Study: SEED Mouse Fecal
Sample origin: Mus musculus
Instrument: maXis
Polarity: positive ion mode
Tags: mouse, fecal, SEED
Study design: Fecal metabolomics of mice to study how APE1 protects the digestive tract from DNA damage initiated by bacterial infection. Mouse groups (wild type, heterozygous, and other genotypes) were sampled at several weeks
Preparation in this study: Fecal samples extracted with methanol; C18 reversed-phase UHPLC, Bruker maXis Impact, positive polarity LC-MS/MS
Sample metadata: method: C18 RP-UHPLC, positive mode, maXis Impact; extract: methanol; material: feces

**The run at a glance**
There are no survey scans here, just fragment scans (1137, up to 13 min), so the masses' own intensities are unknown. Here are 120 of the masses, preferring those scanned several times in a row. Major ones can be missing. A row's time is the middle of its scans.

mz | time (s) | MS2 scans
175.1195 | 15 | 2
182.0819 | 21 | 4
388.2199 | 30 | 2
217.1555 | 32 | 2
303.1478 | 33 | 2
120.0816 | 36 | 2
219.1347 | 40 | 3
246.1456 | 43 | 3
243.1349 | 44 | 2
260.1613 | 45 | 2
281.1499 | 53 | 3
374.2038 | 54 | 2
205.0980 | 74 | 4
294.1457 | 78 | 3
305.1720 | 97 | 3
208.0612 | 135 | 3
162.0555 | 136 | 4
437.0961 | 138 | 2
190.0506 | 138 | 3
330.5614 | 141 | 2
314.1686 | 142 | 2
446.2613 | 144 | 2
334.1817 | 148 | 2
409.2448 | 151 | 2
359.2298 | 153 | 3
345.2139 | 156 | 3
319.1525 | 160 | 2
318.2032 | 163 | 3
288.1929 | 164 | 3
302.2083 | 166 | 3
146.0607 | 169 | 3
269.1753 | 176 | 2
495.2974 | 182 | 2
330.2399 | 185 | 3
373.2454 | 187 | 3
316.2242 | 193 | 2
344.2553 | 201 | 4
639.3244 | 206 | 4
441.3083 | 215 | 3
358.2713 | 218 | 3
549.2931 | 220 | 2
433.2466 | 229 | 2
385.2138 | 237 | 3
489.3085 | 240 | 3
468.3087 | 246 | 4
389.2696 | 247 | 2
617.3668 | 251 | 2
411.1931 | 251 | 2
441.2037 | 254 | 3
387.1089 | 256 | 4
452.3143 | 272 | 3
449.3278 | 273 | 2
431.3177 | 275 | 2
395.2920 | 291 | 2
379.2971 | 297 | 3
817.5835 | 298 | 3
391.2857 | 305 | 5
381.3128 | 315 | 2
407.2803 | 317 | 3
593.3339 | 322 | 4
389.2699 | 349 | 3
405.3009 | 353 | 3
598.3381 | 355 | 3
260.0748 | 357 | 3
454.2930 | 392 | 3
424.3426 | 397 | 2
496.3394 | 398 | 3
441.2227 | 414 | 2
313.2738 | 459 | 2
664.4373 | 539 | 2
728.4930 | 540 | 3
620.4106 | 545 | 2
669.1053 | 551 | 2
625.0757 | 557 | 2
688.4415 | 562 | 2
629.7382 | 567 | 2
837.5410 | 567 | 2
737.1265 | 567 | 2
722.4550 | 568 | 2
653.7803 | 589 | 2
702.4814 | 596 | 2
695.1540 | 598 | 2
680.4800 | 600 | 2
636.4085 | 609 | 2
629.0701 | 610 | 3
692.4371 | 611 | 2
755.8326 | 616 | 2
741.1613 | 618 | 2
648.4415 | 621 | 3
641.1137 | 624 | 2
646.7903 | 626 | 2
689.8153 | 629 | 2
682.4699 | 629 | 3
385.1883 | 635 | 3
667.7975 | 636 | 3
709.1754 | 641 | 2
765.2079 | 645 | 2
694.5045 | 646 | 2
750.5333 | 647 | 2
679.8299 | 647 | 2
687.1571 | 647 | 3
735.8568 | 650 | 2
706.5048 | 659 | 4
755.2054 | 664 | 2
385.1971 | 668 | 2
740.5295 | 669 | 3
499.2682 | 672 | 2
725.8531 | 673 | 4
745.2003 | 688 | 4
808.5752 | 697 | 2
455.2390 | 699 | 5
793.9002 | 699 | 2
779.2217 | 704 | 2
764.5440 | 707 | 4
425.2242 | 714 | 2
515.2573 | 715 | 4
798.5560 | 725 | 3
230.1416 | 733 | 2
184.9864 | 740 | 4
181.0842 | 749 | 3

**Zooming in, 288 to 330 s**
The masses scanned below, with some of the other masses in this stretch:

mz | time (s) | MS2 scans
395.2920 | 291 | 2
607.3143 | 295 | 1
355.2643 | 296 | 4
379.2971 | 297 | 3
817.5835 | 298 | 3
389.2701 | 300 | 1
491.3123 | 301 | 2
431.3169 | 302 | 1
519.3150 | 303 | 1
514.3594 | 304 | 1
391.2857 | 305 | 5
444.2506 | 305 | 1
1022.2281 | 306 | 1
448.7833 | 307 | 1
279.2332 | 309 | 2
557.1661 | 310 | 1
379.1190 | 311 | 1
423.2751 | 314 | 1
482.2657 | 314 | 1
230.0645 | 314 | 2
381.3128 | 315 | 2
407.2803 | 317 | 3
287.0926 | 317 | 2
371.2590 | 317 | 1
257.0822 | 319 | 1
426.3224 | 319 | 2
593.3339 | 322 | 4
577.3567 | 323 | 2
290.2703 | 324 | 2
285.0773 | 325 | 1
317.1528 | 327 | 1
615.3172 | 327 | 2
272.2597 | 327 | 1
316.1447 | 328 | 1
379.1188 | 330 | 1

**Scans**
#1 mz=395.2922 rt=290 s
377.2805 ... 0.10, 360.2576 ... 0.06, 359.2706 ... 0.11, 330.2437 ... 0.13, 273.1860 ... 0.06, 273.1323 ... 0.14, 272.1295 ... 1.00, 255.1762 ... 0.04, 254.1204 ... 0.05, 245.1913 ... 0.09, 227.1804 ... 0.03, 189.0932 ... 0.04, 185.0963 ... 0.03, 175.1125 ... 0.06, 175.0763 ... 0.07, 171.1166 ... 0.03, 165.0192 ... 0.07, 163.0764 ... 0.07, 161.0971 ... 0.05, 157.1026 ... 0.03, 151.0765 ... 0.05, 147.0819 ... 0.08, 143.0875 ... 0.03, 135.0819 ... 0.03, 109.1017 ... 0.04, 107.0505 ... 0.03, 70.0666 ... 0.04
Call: The ion is C22H39N2O4+. A better scan would help confirm this. Much of the strong signal is not assigned to this ion.

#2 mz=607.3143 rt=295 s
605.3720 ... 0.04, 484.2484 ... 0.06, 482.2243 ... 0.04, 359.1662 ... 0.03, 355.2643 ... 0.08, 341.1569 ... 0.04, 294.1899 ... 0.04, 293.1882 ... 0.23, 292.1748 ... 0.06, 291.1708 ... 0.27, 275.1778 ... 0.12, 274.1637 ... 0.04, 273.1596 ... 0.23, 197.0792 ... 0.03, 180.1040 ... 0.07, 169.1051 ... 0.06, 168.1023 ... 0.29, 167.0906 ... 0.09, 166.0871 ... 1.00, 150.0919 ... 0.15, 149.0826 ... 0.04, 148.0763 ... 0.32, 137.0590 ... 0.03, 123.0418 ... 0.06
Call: Ion formula probably C33H43N4O7+.
Peaks:
123.0418 C2H7N2O4+
148.0763 C9H10NO+
150.0919 C9H12NO+
166.0871 C9H12NO2+
168.1023 C9H14NO2+
180.1040 C10H14NO2+
273.1596 C16H21N2O2+
275.1778 C16H23N2O2+
291.1708 C16H23N2O3+
293.1882 C16H25N2O3+
341.1569 C24H21O2+
355.2643 C24H35O2+

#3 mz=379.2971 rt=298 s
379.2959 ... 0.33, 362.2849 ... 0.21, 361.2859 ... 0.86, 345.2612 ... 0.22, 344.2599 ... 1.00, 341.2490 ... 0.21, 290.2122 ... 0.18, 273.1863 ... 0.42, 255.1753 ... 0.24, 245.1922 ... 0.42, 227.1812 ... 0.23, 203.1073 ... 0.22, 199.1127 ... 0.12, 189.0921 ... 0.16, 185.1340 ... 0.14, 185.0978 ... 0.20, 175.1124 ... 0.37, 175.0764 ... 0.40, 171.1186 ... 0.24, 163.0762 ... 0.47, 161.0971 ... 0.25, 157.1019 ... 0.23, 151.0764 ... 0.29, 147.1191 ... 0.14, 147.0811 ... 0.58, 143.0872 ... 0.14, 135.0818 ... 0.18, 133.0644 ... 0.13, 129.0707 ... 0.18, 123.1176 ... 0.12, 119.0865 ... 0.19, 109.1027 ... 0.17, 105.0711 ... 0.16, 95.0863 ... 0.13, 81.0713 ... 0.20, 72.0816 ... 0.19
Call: Ion formula probably C22H39N2O3+.
Peaks:
72.0816 C4H10N+
81.0713 C6H9+
95.0863 C7H11+
105.0711 C8H9+
109.1027 C8H13+
119.0865 C9H11+
123.1176 C9H15+
129.0707 C10H9+
133.0644 C9H9O+
135.0818 C9H11O+
143.0872 C11H11+
147.0811 C10H11O+
151.0764 C9H11O2+
157.1019 C12H13+
161.0971 C11H13O+
163.0762 C10H11O2+
171.1186 C13H15+
175.0764 C11H11O2+
175.1124 C12H15O+
185.0978 C13H13O+
185.1340 C14H17+
189.0921 C12H13O2+
199.1127 C14H15O+
203.1073 C13H15O2+
245.1922 C17H25O+
290.2122 C18H28NO2+ (C4H11NO lost)
344.2599 C22H34NO2+ (H2O + NH3 lost)
361.2859 C22H37N2O2+ (H2O lost)
379.2959 C22H39N2O3+ (precursor)

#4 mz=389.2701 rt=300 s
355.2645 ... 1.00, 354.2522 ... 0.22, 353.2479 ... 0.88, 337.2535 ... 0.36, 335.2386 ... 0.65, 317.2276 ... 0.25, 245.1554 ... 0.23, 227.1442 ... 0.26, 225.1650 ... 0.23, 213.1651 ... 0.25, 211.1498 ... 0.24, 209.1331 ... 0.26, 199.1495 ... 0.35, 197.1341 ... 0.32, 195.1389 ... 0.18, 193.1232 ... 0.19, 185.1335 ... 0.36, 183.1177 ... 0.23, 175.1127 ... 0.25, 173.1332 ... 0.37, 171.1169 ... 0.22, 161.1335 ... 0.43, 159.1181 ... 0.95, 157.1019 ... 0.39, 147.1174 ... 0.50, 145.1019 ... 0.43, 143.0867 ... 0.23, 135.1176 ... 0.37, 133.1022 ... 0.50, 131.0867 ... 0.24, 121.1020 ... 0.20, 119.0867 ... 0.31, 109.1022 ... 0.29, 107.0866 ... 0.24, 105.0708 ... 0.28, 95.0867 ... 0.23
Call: The ion is C24H37O4+.
Peaks:
95.0867 C7H11+
105.0708 C8H9+
107.0866 C8H11+
109.1022 C8H13+
119.0867 C9H11+
121.1020 C9H13+
131.0867 C10H11+
133.1022 C10H13+
135.1176 C10H15+
143.0867 C11H11+
145.1019 C11H13+
147.1174 C11H15+
157.1019 C12H13+
159.1181 C12H15+
161.1335 C12H17+
171.1169 C13H15+
173.1332 C13H17+
175.1127 C12H15O+
183.1177 C14H15+
185.1335 C14H17+
193.1232 C12H17O2+
195.1389 C12H19O2+
197.1341 C15H17+
199.1495 C15H19+
209.1331 C16H17+
211.1498 C16H19+
213.1651 C16H21+
225.1650 C17H21+
227.1442 C16H19O+
245.1554 C16H21O2+
317.2276 C24H29+
335.2386 C24H31O+ (3 H2O lost)
353.2479 C24H33O2+ (2 H2O lost)

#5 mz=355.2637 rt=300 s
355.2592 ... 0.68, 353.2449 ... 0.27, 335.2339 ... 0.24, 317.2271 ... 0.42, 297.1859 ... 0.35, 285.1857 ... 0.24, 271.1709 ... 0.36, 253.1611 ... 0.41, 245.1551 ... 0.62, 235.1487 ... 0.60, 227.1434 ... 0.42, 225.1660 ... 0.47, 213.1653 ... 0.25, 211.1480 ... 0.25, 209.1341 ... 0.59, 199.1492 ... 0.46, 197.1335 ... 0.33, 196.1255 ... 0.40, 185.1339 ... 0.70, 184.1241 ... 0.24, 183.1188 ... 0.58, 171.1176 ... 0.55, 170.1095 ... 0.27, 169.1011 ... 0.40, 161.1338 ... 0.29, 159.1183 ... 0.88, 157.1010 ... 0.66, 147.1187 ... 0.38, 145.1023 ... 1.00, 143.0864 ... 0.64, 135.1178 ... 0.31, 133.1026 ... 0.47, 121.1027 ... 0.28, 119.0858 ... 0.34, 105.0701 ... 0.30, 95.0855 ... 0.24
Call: Candidate ion formulas, none certain: C24H35O2+, score 0.78. Assuming C24H35O2+: fragments: 297.1859 C20H25O2+, 285.1857 C19H25O2+, 271.1709 C18H23O2+, 253.1611 C18H21O+, 245.1551 C16H21O2+, 227.1434 C16H19O+, 225.1660 C17H21+, 213.1653 C16H21+, 211.1480 C16H19+, 209.1341 C16H17+, 199.1492 C15H19+, 197.1335 C15H17+, 185.1339 C14H17+, 183.1188 C14H15+, 171.1176 C13H15+, 169.1011 C13H13+, 161.1338 C12H17+, 159.1183 C12H15+, 157.1010 C12H13+, 147.1187 C11H15+, 145.1023 C11H13+, 143.0864 C11H11+, 135.1178 C10H15+, 133.1026 C10H13+, 121.1027 C9H13+, 119.0858 C9H11+, 105.0701 C8H9+, 95.0855 C7H11+. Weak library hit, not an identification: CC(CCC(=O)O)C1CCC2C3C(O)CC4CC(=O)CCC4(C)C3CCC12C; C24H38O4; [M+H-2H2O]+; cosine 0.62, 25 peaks.

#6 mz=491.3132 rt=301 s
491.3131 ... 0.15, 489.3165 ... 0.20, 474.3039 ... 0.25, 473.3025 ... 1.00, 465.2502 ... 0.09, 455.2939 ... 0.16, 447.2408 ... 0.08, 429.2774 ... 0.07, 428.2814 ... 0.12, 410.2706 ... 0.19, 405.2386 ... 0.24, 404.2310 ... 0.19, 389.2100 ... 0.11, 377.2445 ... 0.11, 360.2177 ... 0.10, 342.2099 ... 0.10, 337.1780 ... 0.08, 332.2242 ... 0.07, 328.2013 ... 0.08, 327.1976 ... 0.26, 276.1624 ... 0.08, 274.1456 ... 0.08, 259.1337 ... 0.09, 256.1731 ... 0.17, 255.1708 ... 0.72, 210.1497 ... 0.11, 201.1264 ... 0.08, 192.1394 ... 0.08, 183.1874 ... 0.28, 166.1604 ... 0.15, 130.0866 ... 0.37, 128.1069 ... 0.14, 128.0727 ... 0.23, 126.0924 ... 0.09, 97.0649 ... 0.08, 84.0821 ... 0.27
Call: Ion formula probably C27H43N2O6+. A better scan would help confirm this.
Peaks:
84.0821 C5H10N+
97.0649 C6H9O+
126.0924 C7H12NO+
128.1069 C7H14NO+
130.0866 C6H12NO2+
166.1604 C11H20N+
183.1874 C11H23N2+
192.1394 C12H18NO+
210.1497 C12H20NO2+
255.1708 C13H23N2O3+
259.1337 C16H19O3+
274.1456 C16H20NO3+
276.1624 C16H22NO3+
327.1976 C21H27O3+
332.2242 C20H30NO3+
337.1780 C17H25N2O5+
342.2099 C21H28NO3+
360.2177 C21H30NO4+
377.2445 C21H33N2O4+
389.2100 C21H29N2O5+
404.2310 C22H32N2O5+•
405.2386 C22H33N2O5+ (C5H10O lost)
410.2706 C26H36NO3+
428.2814 C26H38NO4+ (CH5NO2 lost)
429.2774 C25H37N2O4+ (C2H6O2 lost)
455.2939 C27H39N2O4+ (2 H2O lost)
473.3025 C27H41N2O5+ (H2O lost)
491.3131 C27H43N2O6+ (precursor)

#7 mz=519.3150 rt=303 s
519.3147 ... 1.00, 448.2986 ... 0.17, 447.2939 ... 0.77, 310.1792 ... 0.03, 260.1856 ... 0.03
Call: C24H48NaO10+; most likely C24H48O10 as [M+Na]+. No structure assigned. This ion alone may not settle the call.
Peaks:
447.2939 C21H44NaO8+ (C3H4O2 lost)
519.3147 C24H48NaO10+ (precursor)

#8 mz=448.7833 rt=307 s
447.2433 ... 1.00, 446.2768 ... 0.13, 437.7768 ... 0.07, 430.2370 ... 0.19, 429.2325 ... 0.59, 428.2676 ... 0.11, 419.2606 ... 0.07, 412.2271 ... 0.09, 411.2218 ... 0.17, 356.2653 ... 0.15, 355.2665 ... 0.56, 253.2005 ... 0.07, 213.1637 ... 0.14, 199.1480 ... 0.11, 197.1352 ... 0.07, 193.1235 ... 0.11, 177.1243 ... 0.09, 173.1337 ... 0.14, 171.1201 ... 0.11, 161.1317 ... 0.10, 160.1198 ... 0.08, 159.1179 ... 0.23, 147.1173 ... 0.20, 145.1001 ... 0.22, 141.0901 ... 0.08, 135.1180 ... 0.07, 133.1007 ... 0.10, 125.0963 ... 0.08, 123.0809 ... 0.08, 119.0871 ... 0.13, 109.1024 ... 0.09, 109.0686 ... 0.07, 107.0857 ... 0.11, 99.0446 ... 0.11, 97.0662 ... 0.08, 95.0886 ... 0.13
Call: Fragments with one fitting formula: 173.1337 C13H17+, 159.1179 C12H15+, 147.1173 C11H15+, 135.1180 C10H15+, 119.0871 C9H11+, 109.1024 C8H13+, 107.0857 C8H11+, 97.0662 C6H9O+. Formula: undetermined. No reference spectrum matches.

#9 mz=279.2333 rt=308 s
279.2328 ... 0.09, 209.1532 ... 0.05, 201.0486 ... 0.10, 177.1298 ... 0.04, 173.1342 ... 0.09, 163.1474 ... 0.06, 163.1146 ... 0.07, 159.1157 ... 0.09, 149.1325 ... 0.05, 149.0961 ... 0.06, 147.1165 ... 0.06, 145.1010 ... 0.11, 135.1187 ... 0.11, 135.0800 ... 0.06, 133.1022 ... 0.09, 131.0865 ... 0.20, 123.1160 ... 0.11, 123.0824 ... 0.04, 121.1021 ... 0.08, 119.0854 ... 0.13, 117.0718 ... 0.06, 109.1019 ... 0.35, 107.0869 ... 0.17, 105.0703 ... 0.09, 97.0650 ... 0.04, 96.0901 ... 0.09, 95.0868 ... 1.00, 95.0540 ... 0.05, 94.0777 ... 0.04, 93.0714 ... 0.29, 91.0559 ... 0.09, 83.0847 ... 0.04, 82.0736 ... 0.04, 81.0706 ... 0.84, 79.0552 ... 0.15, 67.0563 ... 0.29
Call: Probably FA 18:3, C18H30O2, as [M+H]+.
Peaks:
79.0552 C6H7+
81.0706 C6H9+
91.0559 C7H7+
93.0714 C7H9+
95.0868 C7H11+
97.0650 C6H9O+
105.0703 C8H9+
107.0869 C8H11+
109.1019 C8H13+
119.0854 C9H11+
121.1021 C9H13+
131.0865 C10H11+
133.1022 C10H13+
135.0800 C9H11O+
135.1187 C10H15+
145.1010 C11H13+
147.1165 C11H15+
149.0961 C10H13O+
149.1325 C11H17+
209.1532 C13H21O2+ (C5H10 lost)
279.2328 C18H31O2+ (precursor)

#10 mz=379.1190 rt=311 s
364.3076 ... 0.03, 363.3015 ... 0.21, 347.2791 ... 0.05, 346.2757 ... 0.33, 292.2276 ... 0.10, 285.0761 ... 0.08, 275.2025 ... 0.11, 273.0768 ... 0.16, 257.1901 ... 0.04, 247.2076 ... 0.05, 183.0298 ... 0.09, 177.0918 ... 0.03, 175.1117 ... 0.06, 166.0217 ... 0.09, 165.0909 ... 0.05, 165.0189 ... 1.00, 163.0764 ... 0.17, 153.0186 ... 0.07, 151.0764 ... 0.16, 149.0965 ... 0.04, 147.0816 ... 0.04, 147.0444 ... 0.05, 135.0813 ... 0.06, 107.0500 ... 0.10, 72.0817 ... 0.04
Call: Ion formula probably C22H19O6+.
Peaks:
107.0500 C7H7O+
135.0813 C9H11O+
147.0444 C9H7O2+
147.0816 C10H11O+
151.0764 C9H11O2+
153.0186 C7H5O4+
163.0764 C10H11O2+
165.0189 C8H5O4+
165.0909 C10H13O2+
183.0298 C8H7O5+
273.0768 C15H13O5+
285.0761 C16H13O5+ (C6H6O lost)

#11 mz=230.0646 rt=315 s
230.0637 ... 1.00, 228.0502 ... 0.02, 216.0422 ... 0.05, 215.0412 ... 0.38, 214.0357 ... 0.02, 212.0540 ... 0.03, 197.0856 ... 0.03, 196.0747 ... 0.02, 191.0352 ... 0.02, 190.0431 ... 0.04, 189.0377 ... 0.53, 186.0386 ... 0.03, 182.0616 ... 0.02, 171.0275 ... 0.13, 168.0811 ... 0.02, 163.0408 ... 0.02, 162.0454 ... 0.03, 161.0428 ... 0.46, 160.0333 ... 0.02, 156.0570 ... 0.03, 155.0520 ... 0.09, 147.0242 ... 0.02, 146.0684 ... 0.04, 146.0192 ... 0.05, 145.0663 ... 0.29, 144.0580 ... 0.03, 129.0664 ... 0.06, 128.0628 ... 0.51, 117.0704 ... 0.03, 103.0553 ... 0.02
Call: The ion is C13H12NOS+. A better scan would help confirm this.
Peaks:
117.0704 C9H9+
128.0628 C10H8+•
145.0663 C10H9O+ (C3H3NS lost)
161.0428 C10H9S+ (C3H3NO lost)
171.0275 C11H7S+ (C2H5NO lost)
186.0386 C11H8NS+ (C2H4O lost)
189.0377 C11H9OS+ (C2H3N lost)
212.0540 C13H10NS+ (H2O lost)
215.0412 C12H9NOS+•
230.0637 C13H12NOS+ (precursor)

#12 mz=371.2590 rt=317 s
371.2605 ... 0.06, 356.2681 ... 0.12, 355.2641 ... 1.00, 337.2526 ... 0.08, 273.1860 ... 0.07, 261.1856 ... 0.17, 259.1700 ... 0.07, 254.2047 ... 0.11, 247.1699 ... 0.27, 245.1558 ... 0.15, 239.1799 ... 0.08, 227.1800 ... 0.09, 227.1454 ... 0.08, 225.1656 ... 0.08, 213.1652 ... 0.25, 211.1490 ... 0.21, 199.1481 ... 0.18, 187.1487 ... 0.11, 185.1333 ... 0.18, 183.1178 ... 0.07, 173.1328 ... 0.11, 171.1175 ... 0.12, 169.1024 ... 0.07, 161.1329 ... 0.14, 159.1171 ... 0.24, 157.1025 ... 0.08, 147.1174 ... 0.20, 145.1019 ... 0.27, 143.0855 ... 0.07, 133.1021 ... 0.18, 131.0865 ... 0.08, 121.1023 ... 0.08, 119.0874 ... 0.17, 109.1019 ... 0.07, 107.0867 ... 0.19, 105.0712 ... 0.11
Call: The ion is C24H35O3+.
Peaks:
105.0712 C8H9+
107.0867 C8H11+
109.1019 C8H13+
119.0874 C9H11+
121.1023 C9H13+
131.0865 C10H11+
133.1021 C10H13+
143.0855 C11H11+
145.1019 C11H13+
147.1174 C11H15+
157.1025 C12H13+
159.1171 C12H15+
161.1329 C12H17+
169.1024 C13H13+
171.1175 C13H15+
173.1328 C13H17+
183.1178 C14H15+
185.1333 C14H17+
187.1487 C14H19+
199.1481 C15H19+
211.1490 C16H19+
213.1652 C16H21+
225.1656 C17H21+
227.1454 C16H19O+
227.1800 C17H23+
239.1799 C18H23+
245.1558 C16H21O2+
247.1699 C16H23O2+
254.2047 C19H26+•
259.1700 C17H23O2+
261.1856 C17H25O2+
273.1860 C18H25O2+ (C6H10O lost)
371.2605 C24H35O3+ (precursor)

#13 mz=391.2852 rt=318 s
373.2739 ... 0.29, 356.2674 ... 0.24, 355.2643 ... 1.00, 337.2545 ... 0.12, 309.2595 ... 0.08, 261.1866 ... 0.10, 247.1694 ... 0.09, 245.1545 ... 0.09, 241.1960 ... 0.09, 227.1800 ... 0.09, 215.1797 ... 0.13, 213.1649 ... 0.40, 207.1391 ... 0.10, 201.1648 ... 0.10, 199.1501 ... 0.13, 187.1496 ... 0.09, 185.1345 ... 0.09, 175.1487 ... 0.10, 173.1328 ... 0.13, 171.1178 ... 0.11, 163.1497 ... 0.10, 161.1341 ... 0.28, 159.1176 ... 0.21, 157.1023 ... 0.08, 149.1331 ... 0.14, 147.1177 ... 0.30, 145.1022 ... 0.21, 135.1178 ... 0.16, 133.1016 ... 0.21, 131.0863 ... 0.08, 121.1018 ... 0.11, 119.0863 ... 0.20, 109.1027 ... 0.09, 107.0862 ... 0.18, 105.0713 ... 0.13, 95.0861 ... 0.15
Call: [M+H-H2O]+ of cholic acid (C24H40O5); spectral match. C1CC2C3C(O)CC4CC(O)CCC4(C)C3CC(O)C2(C)C1C(C)CCC(=O)O The isomer Muricholic acid (CC(CCC(=O)O)C1CCC2C3C(O)C(O)C4CC(O)CCC4(C)C3CCC12C) fits about as well.
Peaks:
95.0861 C7H11+
105.0713 C8H9+
107.0862 C8H11+
109.1027 C8H13+
119.0863 C9H11+
121.1018 C9H13+
131.0863 C10H11+
133.1016 C10H13+
135.1178 C10H15+
145.1022 C11H13+
147.1177 C11H15+
149.1331 C11H17+
157.1023 C12H13+
159.1176 C12H15+
161.1341 C12H17+
171.1178 C13H15+
173.1328 C13H17+
175.1487 C13H19+
185.1345 C14H17+
187.1496 C14H19+
199.1501 C15H19+
201.1648 C15H21+
207.1391 C13H19O2+
213.1649 C16H21+
215.1797 C16H23+
227.1800 C17H23+
241.1960 C18H25+
245.1545 C16H21O2+
247.1694 C16H23O2+
261.1866 C17H25O2+
309.2595 C23H33+
337.2545 C24H33O+ (3 H2O lost)
355.2643 C24H35O2+ (2 H2O lost)

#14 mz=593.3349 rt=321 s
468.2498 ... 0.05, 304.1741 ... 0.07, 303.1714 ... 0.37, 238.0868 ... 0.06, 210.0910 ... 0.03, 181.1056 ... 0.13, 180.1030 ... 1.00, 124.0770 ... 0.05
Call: [M+H]+ of C33H44N4O6; best candidate, uncertain: Urobilinogen, CCC1=C(C)C(Cc2[nH]c(Cc3[nH]c(CC4NC(=O)C(C)=C4CC)c(C)c3CCC(=O)O)c(CCC(=O)O)c2C)NC1=O.
Ranked candidates for C33H44N4O6 [M+H]+:
Urobilinogen, CCC1=C(C)C(Cc2[nH]c(Cc3[nH]c(CC4NC(=O)C(C)=C4CC)c(C)c3CCC(=O)O)c(CCC(=O)O)c2C)NC1=O: 64%
CCC1=C(C)C(Cc2[nH]c(Cc3[nH]c(CC4NC(=O)C(CC)=C4C)c(C)c3CCC(=O)O)c(CCC(=O)O)c2C)NC1=O: 6%
something else: 30%
Peaks:
124.0770 C7H10NO+
180.1030 C10H14NO2+
238.0868 C15H12NO2+
303.1714 C17H23N2O3+
468.2498 C26H34N3O5+

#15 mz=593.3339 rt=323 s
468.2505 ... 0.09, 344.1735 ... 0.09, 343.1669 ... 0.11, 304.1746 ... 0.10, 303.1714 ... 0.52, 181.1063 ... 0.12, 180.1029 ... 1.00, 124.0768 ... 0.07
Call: [M+H]+ of C33H44N4O6; best candidate, uncertain: Urobilinogen, CCC1=C(C)C(Cc2[nH]c(Cc3[nH]c(CC4NC(=O)C(C)=C4CC)c(C)c3CCC(=O)O)c(CCC(=O)O)c2C)NC1=O.
Ranked candidates for C33H44N4O6 [M+H]+:
Urobilinogen, CCC1=C(C)C(Cc2[nH]c(Cc3[nH]c(CC4NC(=O)C(C)=C4CC)c(C)c3CCC(=O)O)c(CCC(=O)O)c2C)NC1=O: 69%
CCC1=C(C)C(Cc2[nH]c(Cc3[nH]c(CC4NC(=O)C(CC)=C4C)c(C)c3CCC(=O)O)c(CCC(=O)O)c2C)NC1=O: 6%
something else: 25%
Peaks:
124.0768 C7H10NO+
180.1029 C10H14NO2+
303.1714 C17H23N2O3+
343.1669 C19H23N2O4+
468.2505 C26H34N3O5+

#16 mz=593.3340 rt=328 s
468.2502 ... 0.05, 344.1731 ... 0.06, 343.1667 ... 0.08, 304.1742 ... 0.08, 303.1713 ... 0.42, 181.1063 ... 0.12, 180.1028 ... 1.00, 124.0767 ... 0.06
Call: [M+H]+ of C33H44N4O6; best candidate, uncertain: Urobilinogen, CCC1=C(C)C(Cc2[nH]c(Cc3[nH]c(CC4NC(=O)C(C)=C4CC)c(C)c3CCC(=O)O)c(CCC(=O)O)c2C)NC1=O.
Ranked candidates for C33H44N4O6 [M+H]+:
Urobilinogen, CCC1=C(C)C(Cc2[nH]c(Cc3[nH]c(CC4NC(=O)C(C)=C4CC)c(C)c3CCC(=O)O)c(CCC(=O)O)c2C)NC1=O: 65%
CCC1=C(C)C(Cc2[nH]c(Cc3[nH]c(CC4NC(=O)C(CC)=C4C)c(C)c3CCC(=O)O)c(CCC(=O)O)c2C)NC1=O: 6%
something else: 29%
Peaks:
124.0767 C7H10NO+
180.1028 C10H14NO2+
303.1713 C17H23N2O3+
343.1667 C19H23N2O4+
468.2502 C26H34N3O5+

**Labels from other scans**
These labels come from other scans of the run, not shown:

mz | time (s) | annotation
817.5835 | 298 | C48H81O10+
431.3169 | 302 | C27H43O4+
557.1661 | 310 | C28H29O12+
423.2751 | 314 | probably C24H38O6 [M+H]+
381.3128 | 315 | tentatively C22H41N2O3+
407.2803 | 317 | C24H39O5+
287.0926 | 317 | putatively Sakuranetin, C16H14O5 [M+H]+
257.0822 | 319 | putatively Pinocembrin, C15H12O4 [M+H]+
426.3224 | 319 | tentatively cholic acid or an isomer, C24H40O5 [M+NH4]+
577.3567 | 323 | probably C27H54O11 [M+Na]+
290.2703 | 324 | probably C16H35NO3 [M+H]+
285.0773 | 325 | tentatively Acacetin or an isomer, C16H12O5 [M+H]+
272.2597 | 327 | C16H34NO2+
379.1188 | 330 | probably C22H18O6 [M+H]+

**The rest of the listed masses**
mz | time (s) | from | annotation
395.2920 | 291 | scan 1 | probably C22H39N2O4+ (the spectrum may be mixed)
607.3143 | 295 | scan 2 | tentatively C33H43N4O7+
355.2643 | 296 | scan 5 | unknown
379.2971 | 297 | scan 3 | tentatively C22H39N2O3+
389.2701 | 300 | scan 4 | C24H37O4+
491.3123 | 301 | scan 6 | tentatively C27H43N2O6+
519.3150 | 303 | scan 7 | probably C24H48O10 [M+Na]+
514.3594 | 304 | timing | probably [M+NH4]+ of the molecule that gives 519.3150 (C24H48O10)
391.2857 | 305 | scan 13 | putatively cholic acid or an isomer, C24H40O5 [M+H-H2O]+
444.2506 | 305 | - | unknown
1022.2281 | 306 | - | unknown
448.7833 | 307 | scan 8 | unknown
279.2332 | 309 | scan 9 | likely FA 18:3, C18H30O2 [M+H]+
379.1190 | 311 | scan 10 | tentatively C22H19O6+
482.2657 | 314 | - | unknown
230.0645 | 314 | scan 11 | probably C13H12NOS+
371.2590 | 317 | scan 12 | C24H35O3+
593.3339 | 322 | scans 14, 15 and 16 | tentatively Urobilinogen, C33H44N4O6 [M+H]+
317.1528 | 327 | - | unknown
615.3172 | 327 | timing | probably [M+Na]+ of the molecule that gives 593.3339 (tentatively Urobilinogen)
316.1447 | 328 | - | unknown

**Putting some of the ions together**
- At 303 s, 2 masses probably come from one molecule, C24H48O10: 519.3150 [M+Na]+ and 514.3594 [M+NH4]+.
- At 322 s, 2 masses probably come from one molecule, tentatively Urobilinogen (C33H44N4O6): 593.3339 [M+H]+ and 615.3172 [M+Na]+.